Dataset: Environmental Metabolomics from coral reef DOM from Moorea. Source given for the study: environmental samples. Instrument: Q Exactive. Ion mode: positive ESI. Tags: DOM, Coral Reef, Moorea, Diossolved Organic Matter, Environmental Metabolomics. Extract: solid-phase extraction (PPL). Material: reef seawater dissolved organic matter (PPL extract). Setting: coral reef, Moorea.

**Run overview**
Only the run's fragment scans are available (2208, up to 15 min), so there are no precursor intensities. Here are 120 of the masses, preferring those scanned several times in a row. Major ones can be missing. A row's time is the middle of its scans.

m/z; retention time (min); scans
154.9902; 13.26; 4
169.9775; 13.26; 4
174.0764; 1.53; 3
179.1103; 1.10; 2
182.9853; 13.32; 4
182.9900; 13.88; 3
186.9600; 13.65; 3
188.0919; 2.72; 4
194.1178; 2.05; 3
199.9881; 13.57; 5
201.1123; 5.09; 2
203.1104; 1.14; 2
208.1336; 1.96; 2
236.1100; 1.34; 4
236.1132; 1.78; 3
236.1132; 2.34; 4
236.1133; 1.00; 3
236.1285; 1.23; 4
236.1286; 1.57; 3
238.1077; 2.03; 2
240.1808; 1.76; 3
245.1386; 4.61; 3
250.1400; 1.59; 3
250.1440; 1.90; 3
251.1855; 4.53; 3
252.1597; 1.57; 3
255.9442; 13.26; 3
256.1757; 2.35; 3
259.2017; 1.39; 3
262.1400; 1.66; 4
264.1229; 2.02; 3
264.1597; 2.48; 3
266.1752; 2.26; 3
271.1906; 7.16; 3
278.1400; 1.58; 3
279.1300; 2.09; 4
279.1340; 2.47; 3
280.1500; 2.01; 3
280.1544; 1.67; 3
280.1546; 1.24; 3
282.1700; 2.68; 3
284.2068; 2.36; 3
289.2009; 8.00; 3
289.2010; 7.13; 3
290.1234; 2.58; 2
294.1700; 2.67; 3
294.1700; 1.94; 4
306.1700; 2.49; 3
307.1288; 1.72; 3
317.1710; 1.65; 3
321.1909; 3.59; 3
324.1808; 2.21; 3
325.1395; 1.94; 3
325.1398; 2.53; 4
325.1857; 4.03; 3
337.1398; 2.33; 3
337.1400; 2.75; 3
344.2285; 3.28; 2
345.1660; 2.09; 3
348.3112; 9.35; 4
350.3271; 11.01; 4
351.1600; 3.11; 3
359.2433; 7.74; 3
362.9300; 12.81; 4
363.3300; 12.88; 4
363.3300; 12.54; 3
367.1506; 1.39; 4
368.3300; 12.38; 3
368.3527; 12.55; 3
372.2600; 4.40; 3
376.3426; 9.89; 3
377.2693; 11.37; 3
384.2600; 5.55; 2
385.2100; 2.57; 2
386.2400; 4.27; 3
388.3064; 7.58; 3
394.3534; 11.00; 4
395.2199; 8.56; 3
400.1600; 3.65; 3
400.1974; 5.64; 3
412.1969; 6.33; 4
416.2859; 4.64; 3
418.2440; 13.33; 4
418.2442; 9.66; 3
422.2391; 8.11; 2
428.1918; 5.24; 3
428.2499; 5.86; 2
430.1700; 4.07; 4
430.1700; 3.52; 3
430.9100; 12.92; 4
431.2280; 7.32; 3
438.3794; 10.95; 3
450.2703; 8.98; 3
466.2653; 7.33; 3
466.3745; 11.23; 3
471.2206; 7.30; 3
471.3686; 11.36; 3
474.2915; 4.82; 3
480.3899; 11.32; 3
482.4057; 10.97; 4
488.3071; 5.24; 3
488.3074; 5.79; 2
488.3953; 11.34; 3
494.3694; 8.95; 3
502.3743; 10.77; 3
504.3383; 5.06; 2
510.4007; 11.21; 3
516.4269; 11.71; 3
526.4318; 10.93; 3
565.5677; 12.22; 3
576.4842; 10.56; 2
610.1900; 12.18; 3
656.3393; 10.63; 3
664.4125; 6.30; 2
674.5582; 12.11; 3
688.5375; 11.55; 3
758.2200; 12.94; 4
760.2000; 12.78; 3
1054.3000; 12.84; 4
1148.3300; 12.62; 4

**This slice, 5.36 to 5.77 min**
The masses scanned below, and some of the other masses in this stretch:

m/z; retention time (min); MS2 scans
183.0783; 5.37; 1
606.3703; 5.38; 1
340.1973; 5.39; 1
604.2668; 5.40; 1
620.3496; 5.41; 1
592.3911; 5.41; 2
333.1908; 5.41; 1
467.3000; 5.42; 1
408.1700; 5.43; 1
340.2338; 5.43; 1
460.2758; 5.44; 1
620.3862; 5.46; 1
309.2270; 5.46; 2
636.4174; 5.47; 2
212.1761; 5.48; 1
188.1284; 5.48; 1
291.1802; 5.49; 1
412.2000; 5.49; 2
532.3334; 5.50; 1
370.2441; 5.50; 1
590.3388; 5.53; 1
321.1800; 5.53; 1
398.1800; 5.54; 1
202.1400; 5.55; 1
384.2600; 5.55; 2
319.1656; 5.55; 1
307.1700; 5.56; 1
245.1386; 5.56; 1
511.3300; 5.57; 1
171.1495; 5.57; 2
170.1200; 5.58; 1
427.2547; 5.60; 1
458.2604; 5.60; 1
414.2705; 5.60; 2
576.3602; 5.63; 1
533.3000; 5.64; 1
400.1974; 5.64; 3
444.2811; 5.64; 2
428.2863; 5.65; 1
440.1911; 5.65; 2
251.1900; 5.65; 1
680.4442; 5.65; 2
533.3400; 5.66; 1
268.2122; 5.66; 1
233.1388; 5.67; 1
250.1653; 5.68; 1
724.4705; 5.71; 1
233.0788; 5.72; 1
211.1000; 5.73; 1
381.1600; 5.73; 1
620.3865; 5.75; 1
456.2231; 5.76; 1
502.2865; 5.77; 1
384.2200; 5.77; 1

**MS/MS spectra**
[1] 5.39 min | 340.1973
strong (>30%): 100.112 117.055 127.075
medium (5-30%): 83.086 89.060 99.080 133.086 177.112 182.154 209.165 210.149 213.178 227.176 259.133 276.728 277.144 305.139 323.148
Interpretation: Best ion formula, uncertain: C14H30NO8+. This scan alone may not settle the call. Confidence 0.89.
Peak formulas, by exact mass: 210.149 C12H20NO2+; 182.154 C11H20NO+; 177.112 C8H17O4+; 133.086 C6H13O3+; 127.075 C7H11O2+; 117.055 C5H9O3+; 99.080 C6H11O+; 89.060 C4H9O2+; 83.086 C6H11+

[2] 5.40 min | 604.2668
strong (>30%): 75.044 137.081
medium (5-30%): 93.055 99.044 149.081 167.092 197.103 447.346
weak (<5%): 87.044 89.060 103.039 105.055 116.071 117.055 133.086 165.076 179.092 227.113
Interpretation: Fragments with one fitting formula: 167.092 C6H15O5+, 149.081 C6H13O4+, 137.081 C5H13O4+, 99.044 C5H7O2+, 93.055 C3H9O3+, 75.044 C3H7O2+.

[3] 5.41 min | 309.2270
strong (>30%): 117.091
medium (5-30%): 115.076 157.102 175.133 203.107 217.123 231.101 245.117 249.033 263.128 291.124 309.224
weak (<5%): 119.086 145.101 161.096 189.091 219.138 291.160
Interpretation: [M+H]+ of C15H32O6; a weak lead is PPG (5), CC(O)COC(C)COC(C)COC(C)COC(C)CO or something close to it. Confidence 0.55.
Peak formulas, by exact mass: 175.133 C9H19O3+; 161.096 C11H13O+; 157.102 C12H13+; 145.101 C11H13+; 119.086 C9H11+; 117.091 C6H13O2+; 115.076 C6H11O2+

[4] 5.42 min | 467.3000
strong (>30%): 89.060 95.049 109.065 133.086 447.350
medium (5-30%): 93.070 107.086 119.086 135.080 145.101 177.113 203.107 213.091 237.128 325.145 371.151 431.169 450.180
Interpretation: Best ion formula, uncertain: C26H43O7+. This scan alone may not settle the call. Confidence 0.79.
Peak formulas, by exact mass: 237.128 C17H17O+; 213.091 C14H13O2+; 203.107 C13H15O2+; 145.101 C11H13+; 135.080 C9H11O+; 119.086 C9H11+; 109.065 C7H9O+; 107.086 C8H11+; 95.049 C6H7O+; 93.070 C7H9+

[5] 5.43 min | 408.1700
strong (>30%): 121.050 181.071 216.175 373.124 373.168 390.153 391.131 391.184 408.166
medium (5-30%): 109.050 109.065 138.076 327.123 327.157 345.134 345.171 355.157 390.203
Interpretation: Fragments with one fitting formula: 121.050 C4H9O4+, 109.065 C7H9O+, 109.050 C3H9O4+.

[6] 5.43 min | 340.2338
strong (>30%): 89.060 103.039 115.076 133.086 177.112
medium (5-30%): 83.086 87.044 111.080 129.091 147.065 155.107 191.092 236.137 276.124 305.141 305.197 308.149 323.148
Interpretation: C15H34NO7+; most likely C15H30O7 as [M+NH4]+. No structure assigned. This scan alone may not settle the call. Confidence 0.90.
Peak formulas, by exact mass: 177.112 C8H17O4+; 155.107 C9H15O2+; 147.065 C6H11O4+; 133.086 C6H13O3+; 129.091 C7H13O2+; 115.076 C6H11O2+; 111.080 C7H11O+; 103.039 C4H7O3+; 89.060 C4H9O2+; 87.044 C4H7O2+; 83.086 C6H11+

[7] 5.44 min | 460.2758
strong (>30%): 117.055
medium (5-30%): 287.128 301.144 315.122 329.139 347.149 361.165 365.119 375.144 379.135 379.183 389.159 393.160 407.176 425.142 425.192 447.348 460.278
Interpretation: [M+NH4]+ of C19H38O11; a weak lead is COC(=O)COCCOCCOCCOCCOCCOCCOCCOCCO or something close to it. Some main peaks are unassigned, so the spectrum may be mixed.

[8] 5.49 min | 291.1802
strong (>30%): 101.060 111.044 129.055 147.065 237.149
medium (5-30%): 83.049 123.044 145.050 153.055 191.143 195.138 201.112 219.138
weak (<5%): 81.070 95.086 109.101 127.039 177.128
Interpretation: C14H27O6+; most likely C14H26O6 as [M+H]+. No structure assigned. Confidence 0.86. Class: Fatty Acyls. This scan alone may not settle the call.
Peak formulas, by exact mass: 237.149 C14H21O3+ (3 H2O lost); 219.138 C14H19O2+; 201.112 C10H17O4+ (C4H10O2 lost); 195.138 C12H19O2+; 191.143 C13H19O+; 177.128 C12H17O+; 153.055 C8H9O3+; 147.065 C6H11O4+; 145.050 C6H9O4+; 129.055 C6H9O3+; 127.039 C6H7O3+; 123.044 C7H7O2+; 111.044 C6H7O2+; 101.060 C5H9O2+; 83.049 C5H7O+

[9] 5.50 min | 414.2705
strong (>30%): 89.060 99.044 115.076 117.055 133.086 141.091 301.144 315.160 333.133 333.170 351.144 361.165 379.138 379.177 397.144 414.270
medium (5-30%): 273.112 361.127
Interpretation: Composition C18H40NO9+; not identified further. This scan alone may not settle the call. Some main peaks are unassigned, so the spectrum may be mixed.

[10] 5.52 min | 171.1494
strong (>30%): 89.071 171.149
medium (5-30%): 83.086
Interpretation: C9H19N2O+; most likely C9H18N2O as [M+H]+. No structure assigned. Confidence 0.93.
Peak formulas, by exact mass: 171.149 precursor; 89.071 C3H9N2O+ (C6H10 lost); 83.086 C6H11+ (C3H8N2O lost)
Chance of each structure for C9H18N2O [M+H]+: 2-amino-N-cyclohexylpropanamide, CC(N)C(=O)NC1CCCCC1, p=0.08; 2-(methylamino)-N-(1-methylcyclopentyl)acetamide, CNCC(=O)NC1(C)CCCC1, p=0.04; 1-Cyclohexyl-3-ethylurea, CCNC(=O)NC1CCCCC1, p=0.04; none of these, p=0.84

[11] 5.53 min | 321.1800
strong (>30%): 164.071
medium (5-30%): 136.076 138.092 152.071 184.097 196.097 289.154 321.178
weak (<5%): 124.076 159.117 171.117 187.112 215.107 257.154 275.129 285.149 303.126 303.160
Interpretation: Best ion formula, uncertain: C17H25N2O4+. Confidence 0.60.
Peak formulas, by exact mass: 321.178 precursor; 289.154 C16H21N2O3+ (CH4O lost); 196.097 C10H14NO3+; 184.097 C9H14NO3+; 164.071 C9H10NO2+; 152.071 C8H10NO2+; 138.092 C8H12NO+; 136.076 C8H10NO+; 124.076 C7H10NO+

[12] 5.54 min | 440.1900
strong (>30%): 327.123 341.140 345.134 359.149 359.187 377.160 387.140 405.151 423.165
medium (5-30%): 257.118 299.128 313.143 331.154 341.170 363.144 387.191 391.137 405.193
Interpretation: No confident match or formula.

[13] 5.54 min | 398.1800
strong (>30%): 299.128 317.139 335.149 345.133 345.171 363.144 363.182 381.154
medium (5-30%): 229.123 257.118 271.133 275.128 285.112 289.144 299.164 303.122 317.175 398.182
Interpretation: C19H28NO8+; most likely C19H24O8 as [M+NH4]+. No structure assigned. Confidence 0.96.
Peak formulas, by exact mass: 398.182 precursor; 363.144 C19H23O7+ (H2O + NH3 lost); 345.133 C19H21O6+ (2 H2O + NH3 lost); 335.149 C18H23O6+ (CH5NO2 lost); 317.139 C18H21O5+; 303.122 C17H19O5+; 299.128 C18H19O4+; 289.144 C17H21O4+; 285.112 C17H17O4+; 275.128 C16H19O4+; 271.133 C17H19O3+; 257.118 C16H17O3+; 229.123 C15H17O2+

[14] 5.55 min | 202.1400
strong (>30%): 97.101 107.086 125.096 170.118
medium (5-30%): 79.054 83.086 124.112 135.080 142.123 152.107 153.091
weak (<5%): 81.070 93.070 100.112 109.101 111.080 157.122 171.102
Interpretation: No annotation.

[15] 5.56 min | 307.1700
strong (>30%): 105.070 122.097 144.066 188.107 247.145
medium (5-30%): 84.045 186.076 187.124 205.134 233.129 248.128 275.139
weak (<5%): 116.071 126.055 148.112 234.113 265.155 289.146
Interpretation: Fragments with one fitting formula: 144.066 C6H10NO3+, 122.097 C8H12N+, 105.070 C8H9+, 84.045 C4H6NO+. Possible markers: 84.045 (glutamate or glutamine fragment).

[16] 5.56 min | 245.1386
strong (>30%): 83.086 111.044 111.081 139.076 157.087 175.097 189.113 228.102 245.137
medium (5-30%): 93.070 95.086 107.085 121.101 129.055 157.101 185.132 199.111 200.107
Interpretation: Composition C12H21O5+; not identified further. May be an in-source fragment. Confidence 0.99.
Peak formulas, by exact mass: 245.137 precursor; 189.113 C9H17O4+ (C3H4O lost); 175.097 C8H15O4+ (C4H6O lost); 157.087 C8H13O3+ (C4H8O2 lost); 139.076 C8H11O2+; 129.055 C6H9O3+; 121.101 C9H13+; 111.081 C7H11O+; 111.044 C6H7O2+; 107.085 C8H11+; 95.086 C7H11+; 93.070 C7H9+; 83.086 C6H11+

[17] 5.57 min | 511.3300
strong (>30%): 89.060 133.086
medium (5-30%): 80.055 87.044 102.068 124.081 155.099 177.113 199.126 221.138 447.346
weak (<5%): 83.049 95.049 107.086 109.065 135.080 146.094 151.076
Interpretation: Fragments with one fitting formula: 133.086 C6H13O3+, 89.060 C4H9O2+, 87.044 C4H7O2+. Possible markers: 133.086 (polyethylene glycol unit), 89.060 (polyethylene glycol unit).

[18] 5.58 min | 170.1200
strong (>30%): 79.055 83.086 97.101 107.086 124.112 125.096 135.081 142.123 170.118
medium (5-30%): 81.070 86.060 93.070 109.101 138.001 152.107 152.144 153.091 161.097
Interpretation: C9H16NO2+; most likely C9H15NO2 as [M+H]+. No structure assigned. Confidence 0.80.
Peak formulas, by exact mass: 170.118 precursor; 153.091 C9H13O2+ (NH3 lost); 152.107 C9H14NO+ (H2O lost); 142.123 C8H16NO+ (CO lost); 135.081 C9H11O+ (H2O + NH3 lost); 125.096 C8H13O+ (CH3NO lost); 124.112 C8H14N+ (CH2O2 lost); 109.101 C8H13+ (CH3NO2 lost); 107.086 C8H11+ (CH5NO2 lost); 97.101 C7H13+ (C2H3NO2 lost); 93.070 C7H9+ (C2H7NO2 lost); 86.060 C4H8NO+ (C5H8O lost); 83.086 C6H11+ (C3H5NO2 lost); 81.070 C6H9+ (C3H7NO2 lost); 79.055 C6H7+ (C3H9NO2 lost)

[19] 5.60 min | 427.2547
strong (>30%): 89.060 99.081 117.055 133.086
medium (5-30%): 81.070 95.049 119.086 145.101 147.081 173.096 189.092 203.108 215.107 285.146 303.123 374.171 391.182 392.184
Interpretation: C19H39O10+; most likely C19H38O10 as [M+H]+. No structure assigned. Confidence 0.88.
Peak formulas, by exact mass: 215.107 C14H15O2+; 189.092 C12H13O2+; 173.096 C12H13O+; 147.081 C10H11O+; 145.101 C11H13+; 133.086 C6H13O3+; 119.086 C9H11+; 117.055 C5H9O3+; 99.081 C6H11O+; 95.049 C6H7O+; 89.060 C4H9O2+; 81.070 C6H9+

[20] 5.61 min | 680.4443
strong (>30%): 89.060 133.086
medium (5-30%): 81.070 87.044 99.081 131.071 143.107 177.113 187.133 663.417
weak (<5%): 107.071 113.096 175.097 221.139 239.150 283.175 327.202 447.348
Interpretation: [M+NH4]+ of C30H62O15; a weak lead is OCCOCCOCCOCCOCCOCCOCCCCOCCOCCOCCOCCOCCOCCOCCO or something close to it. Confidence 0.52.
Peak formulas, by exact mass: 663.417 C30H63O15+ (NH3 lost); 283.175 C12H27O7+; 187.133 C10H19O3+; 177.113 C8H17O4+; 143.107 C8H15O2+; 133.086 C6H13O3+; 131.071 C6H11O3+; 99.081 C6H11O+; 89.060 C4H9O2+; 87.044 C4H7O2+; 81.070 C6H9+

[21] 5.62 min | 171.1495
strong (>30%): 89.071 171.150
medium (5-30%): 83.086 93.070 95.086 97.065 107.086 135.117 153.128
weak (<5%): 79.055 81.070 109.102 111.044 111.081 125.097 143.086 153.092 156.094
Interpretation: C9H19N2O+; most likely C9H18N2O as [M+H]+. No structure assigned. Confidence 0.86.
Peak formulas, by exact mass: 171.150 precursor; 111.081 C7H11O+ (C2H8N2 lost); 109.102 C8H13+ (CH6N2O lost); 107.086 C8H11+; 97.065 C6H9O+ (C3H10N2 lost); 95.086 C7H11+ (C2H8N2O lost); 93.070 C7H9+; 89.071 C3H9N2O+ (C6H10 lost); 83.086 C6H11+ (C3H8N2O lost); 79.055 C6H7+
Chance of each structure for C9H18N2O [M+H]+: 3-Cyclohexyl-1,1-dimethylurea, CN(C)C(=O)NC1CCCCC1, p=0.14; 1-Cyclohexyl-3-ethylurea, CCNC(=O)NC1CCCCC1, p=0.05; none of these, p=0.81

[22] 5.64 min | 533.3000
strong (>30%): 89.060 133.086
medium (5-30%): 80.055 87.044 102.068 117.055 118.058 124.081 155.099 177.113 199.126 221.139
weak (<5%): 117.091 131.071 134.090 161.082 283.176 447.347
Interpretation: C22H46NO13+; most likely C22H42O13 as [M+NH4]+. No structure assigned. The selected precursor is its M+1 isotope peak. Confidence 0.84.

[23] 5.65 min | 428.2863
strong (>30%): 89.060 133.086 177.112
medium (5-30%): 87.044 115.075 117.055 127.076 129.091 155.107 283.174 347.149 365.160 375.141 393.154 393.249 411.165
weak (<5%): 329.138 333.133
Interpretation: C19H42NO9+; most likely C19H38O9 as [M+NH4]+. No structure assigned. Confidence 0.90.
Peak formulas, by exact mass: 393.249 C19H37O8+ (H2O + NH3 lost); 177.112 C8H17O4+; 155.107 C9H15O2+; 133.086 C6H13O3+; 129.091 C7H13O2+; 127.076 C7H11O2+; 117.055 C5H9O3+; 115.075 C6H11O2+; 89.060 C4H9O2+; 87.044 C4H7O2+

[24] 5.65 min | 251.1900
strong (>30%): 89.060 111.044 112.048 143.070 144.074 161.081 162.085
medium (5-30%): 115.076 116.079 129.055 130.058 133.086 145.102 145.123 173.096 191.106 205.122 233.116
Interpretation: Unassigned.

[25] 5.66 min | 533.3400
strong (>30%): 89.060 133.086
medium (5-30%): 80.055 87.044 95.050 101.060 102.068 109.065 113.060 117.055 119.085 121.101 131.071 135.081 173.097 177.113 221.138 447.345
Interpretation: Fragments with one fitting formula: 135.081 C9H11O+, 133.086 C6H13O3+, 131.071 C6H11O3+, 121.101 C9H13+, 119.085 C9H11+, 117.055 C5H9O3+, 113.060 C6H9O2+, 109.065 C7H9O+, 101.060 C5H9O2+, 95.050 C6H7O+, 89.060 C4H9O2+, 87.044 C4H7O2+. Possible markers: 133.086 (polyethylene glycol unit), 89.060 (polyethylene glycol unit).

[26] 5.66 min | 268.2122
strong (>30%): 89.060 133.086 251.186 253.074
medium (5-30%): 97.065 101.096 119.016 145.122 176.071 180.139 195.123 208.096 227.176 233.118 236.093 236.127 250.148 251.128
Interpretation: Tentatively Tetraethyleneglycol monobutyl ether, CCCCOCCOCCOCCOCCO (C12H26O5, [M+NH4]+). Confidence 0.65.
Peak formulas, by exact mass: 251.186 C12H27O5+ (NH3 lost); 195.123 C8H19O5+ (C4H11N lost); 180.139 C11H18NO+; 145.122 C8H17O2+; 133.086 C6H13O3+; 101.096 C6H13O+; 97.065 C6H9O+; 89.060 C4H9O2+
Chance of each structure for C12H26O5 [M+NH4]+: Tetraethyleneglycol monobutyl ether, CCCCOCCOCCOCCOCCO, p=0.65; none of these, p=0.35

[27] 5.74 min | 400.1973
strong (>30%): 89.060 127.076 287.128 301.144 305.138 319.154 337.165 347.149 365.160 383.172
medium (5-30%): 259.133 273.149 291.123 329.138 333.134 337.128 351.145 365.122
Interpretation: C19H30NO8+; most likely C19H26O8 as [M+NH4]+. No structure assigned. Confidence 0.95.
Peak formulas, by exact mass: 365.160 C19H25O7+ (H2O + NH3 lost); 351.145 C18H23O7+; 347.149 C19H23O6+ (2 H2O + NH3 lost); 337.165 C18H25O6+ (CH5NO2 lost); 337.128 C17H21O7+; 333.134 C18H21O6+; 329.138 C19H21O5+; 319.154 C18H23O5+; 305.138 C17H21O5+; 301.144 C18H21O4+; 291.123 C16H19O5+; 287.128 C17H19O4+; 273.149 C17H21O3+; 259.133 C16H19O3+; 127.076 C7H11O2+; 89.060 C4H9O2+

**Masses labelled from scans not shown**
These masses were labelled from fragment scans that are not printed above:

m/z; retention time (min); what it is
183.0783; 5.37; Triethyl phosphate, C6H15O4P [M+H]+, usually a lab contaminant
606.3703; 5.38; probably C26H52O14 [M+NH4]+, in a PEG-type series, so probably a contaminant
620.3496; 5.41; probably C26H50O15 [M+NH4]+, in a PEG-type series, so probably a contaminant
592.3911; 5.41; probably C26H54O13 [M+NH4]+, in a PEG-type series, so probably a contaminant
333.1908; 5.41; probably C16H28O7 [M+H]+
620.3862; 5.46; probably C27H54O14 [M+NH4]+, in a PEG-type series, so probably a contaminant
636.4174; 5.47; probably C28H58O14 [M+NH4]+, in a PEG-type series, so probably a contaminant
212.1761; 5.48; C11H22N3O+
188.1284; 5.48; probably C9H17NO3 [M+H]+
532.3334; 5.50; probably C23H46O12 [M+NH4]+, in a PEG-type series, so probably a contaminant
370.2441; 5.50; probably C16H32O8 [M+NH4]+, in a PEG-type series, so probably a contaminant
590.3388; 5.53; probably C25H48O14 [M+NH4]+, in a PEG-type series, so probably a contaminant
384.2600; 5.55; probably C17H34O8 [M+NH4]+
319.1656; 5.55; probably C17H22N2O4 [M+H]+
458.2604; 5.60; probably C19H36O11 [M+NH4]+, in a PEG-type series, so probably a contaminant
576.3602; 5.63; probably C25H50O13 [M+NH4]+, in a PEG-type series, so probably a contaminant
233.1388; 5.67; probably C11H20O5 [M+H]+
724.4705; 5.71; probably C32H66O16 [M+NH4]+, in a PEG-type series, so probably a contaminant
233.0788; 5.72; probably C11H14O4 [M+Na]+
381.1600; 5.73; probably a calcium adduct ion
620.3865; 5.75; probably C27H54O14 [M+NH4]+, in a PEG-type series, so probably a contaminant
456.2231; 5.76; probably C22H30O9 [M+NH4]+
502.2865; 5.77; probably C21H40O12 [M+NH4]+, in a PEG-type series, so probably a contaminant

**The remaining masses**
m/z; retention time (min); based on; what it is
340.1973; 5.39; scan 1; tentatively C14H30NO8+
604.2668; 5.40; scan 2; no label
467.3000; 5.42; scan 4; tentatively C26H43O7+
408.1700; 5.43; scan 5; no label
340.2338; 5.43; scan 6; probably C15H30O7 [M+NH4]+
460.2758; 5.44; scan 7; tentatively COC(=O)COCCOCCOCCOCCOCCOCCOCCOCCO or an isomer, C19H38O11 [M+NH4]+ (the spectrum may be mixed), usually a lab contaminant
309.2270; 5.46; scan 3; tentatively PPG (5) or an isomer, C15H32O6 [M+H]+, usually a lab contaminant
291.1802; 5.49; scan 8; probably C14H26O6 [M+H]+
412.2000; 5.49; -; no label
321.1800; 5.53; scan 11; tentatively C17H25N2O4+
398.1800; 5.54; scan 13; probably C19H24O8 [M+NH4]+
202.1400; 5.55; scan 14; no label
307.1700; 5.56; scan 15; no label
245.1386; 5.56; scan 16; C12H21O5+
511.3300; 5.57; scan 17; no label
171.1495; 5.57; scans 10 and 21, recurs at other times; probably C9H18N2O [M+H]+ (perhaps background, or a peak's tail)
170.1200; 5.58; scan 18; probably C9H15NO2 [M+H]+
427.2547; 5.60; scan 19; probably C19H38O10 [M+H]+
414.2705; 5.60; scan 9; probably C18H40NO9+ (the spectrum may be mixed), in a PEG-type series, so probably a contaminant
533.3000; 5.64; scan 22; perhaps an isotope peak of C22H46NO13+
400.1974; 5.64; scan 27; probably C19H26O8 [M+NH4]+
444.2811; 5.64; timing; probably [M+NH4]+ of the molecule that gives 427.2547 (C19H38O10)
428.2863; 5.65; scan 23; probably C19H38O9 [M+NH4]+
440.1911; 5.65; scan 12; no label
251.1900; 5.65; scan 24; no label
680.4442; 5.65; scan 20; tentatively OCCOCCOCCOCCOCCOCCOCCCCOCCOCCOCCOCCOCCOCCOCCO or an isomer, C30H62O15 [M+NH4]+, usually a lab contaminant
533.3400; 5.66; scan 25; no label
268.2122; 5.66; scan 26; tentatively Tetraethyleneglycol monobutyl ether, C12H26O5 [M+NH4]+, usually a lab contaminant
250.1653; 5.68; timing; probably [M+NH4]+ of the molecule that gives 233.1388 (C11H20O5)
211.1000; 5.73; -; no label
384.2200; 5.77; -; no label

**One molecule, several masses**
- At 5.60 min, 2 masses probably come from one molecule, C19H38O10: 427.2547 [M+H]+ and 444.2811 [M+NH4]+.
- At 5.67 min, 2 masses probably come from one molecule, C11H20O5: 233.1388 [M+H]+ and 250.1653 [M+NH4]+.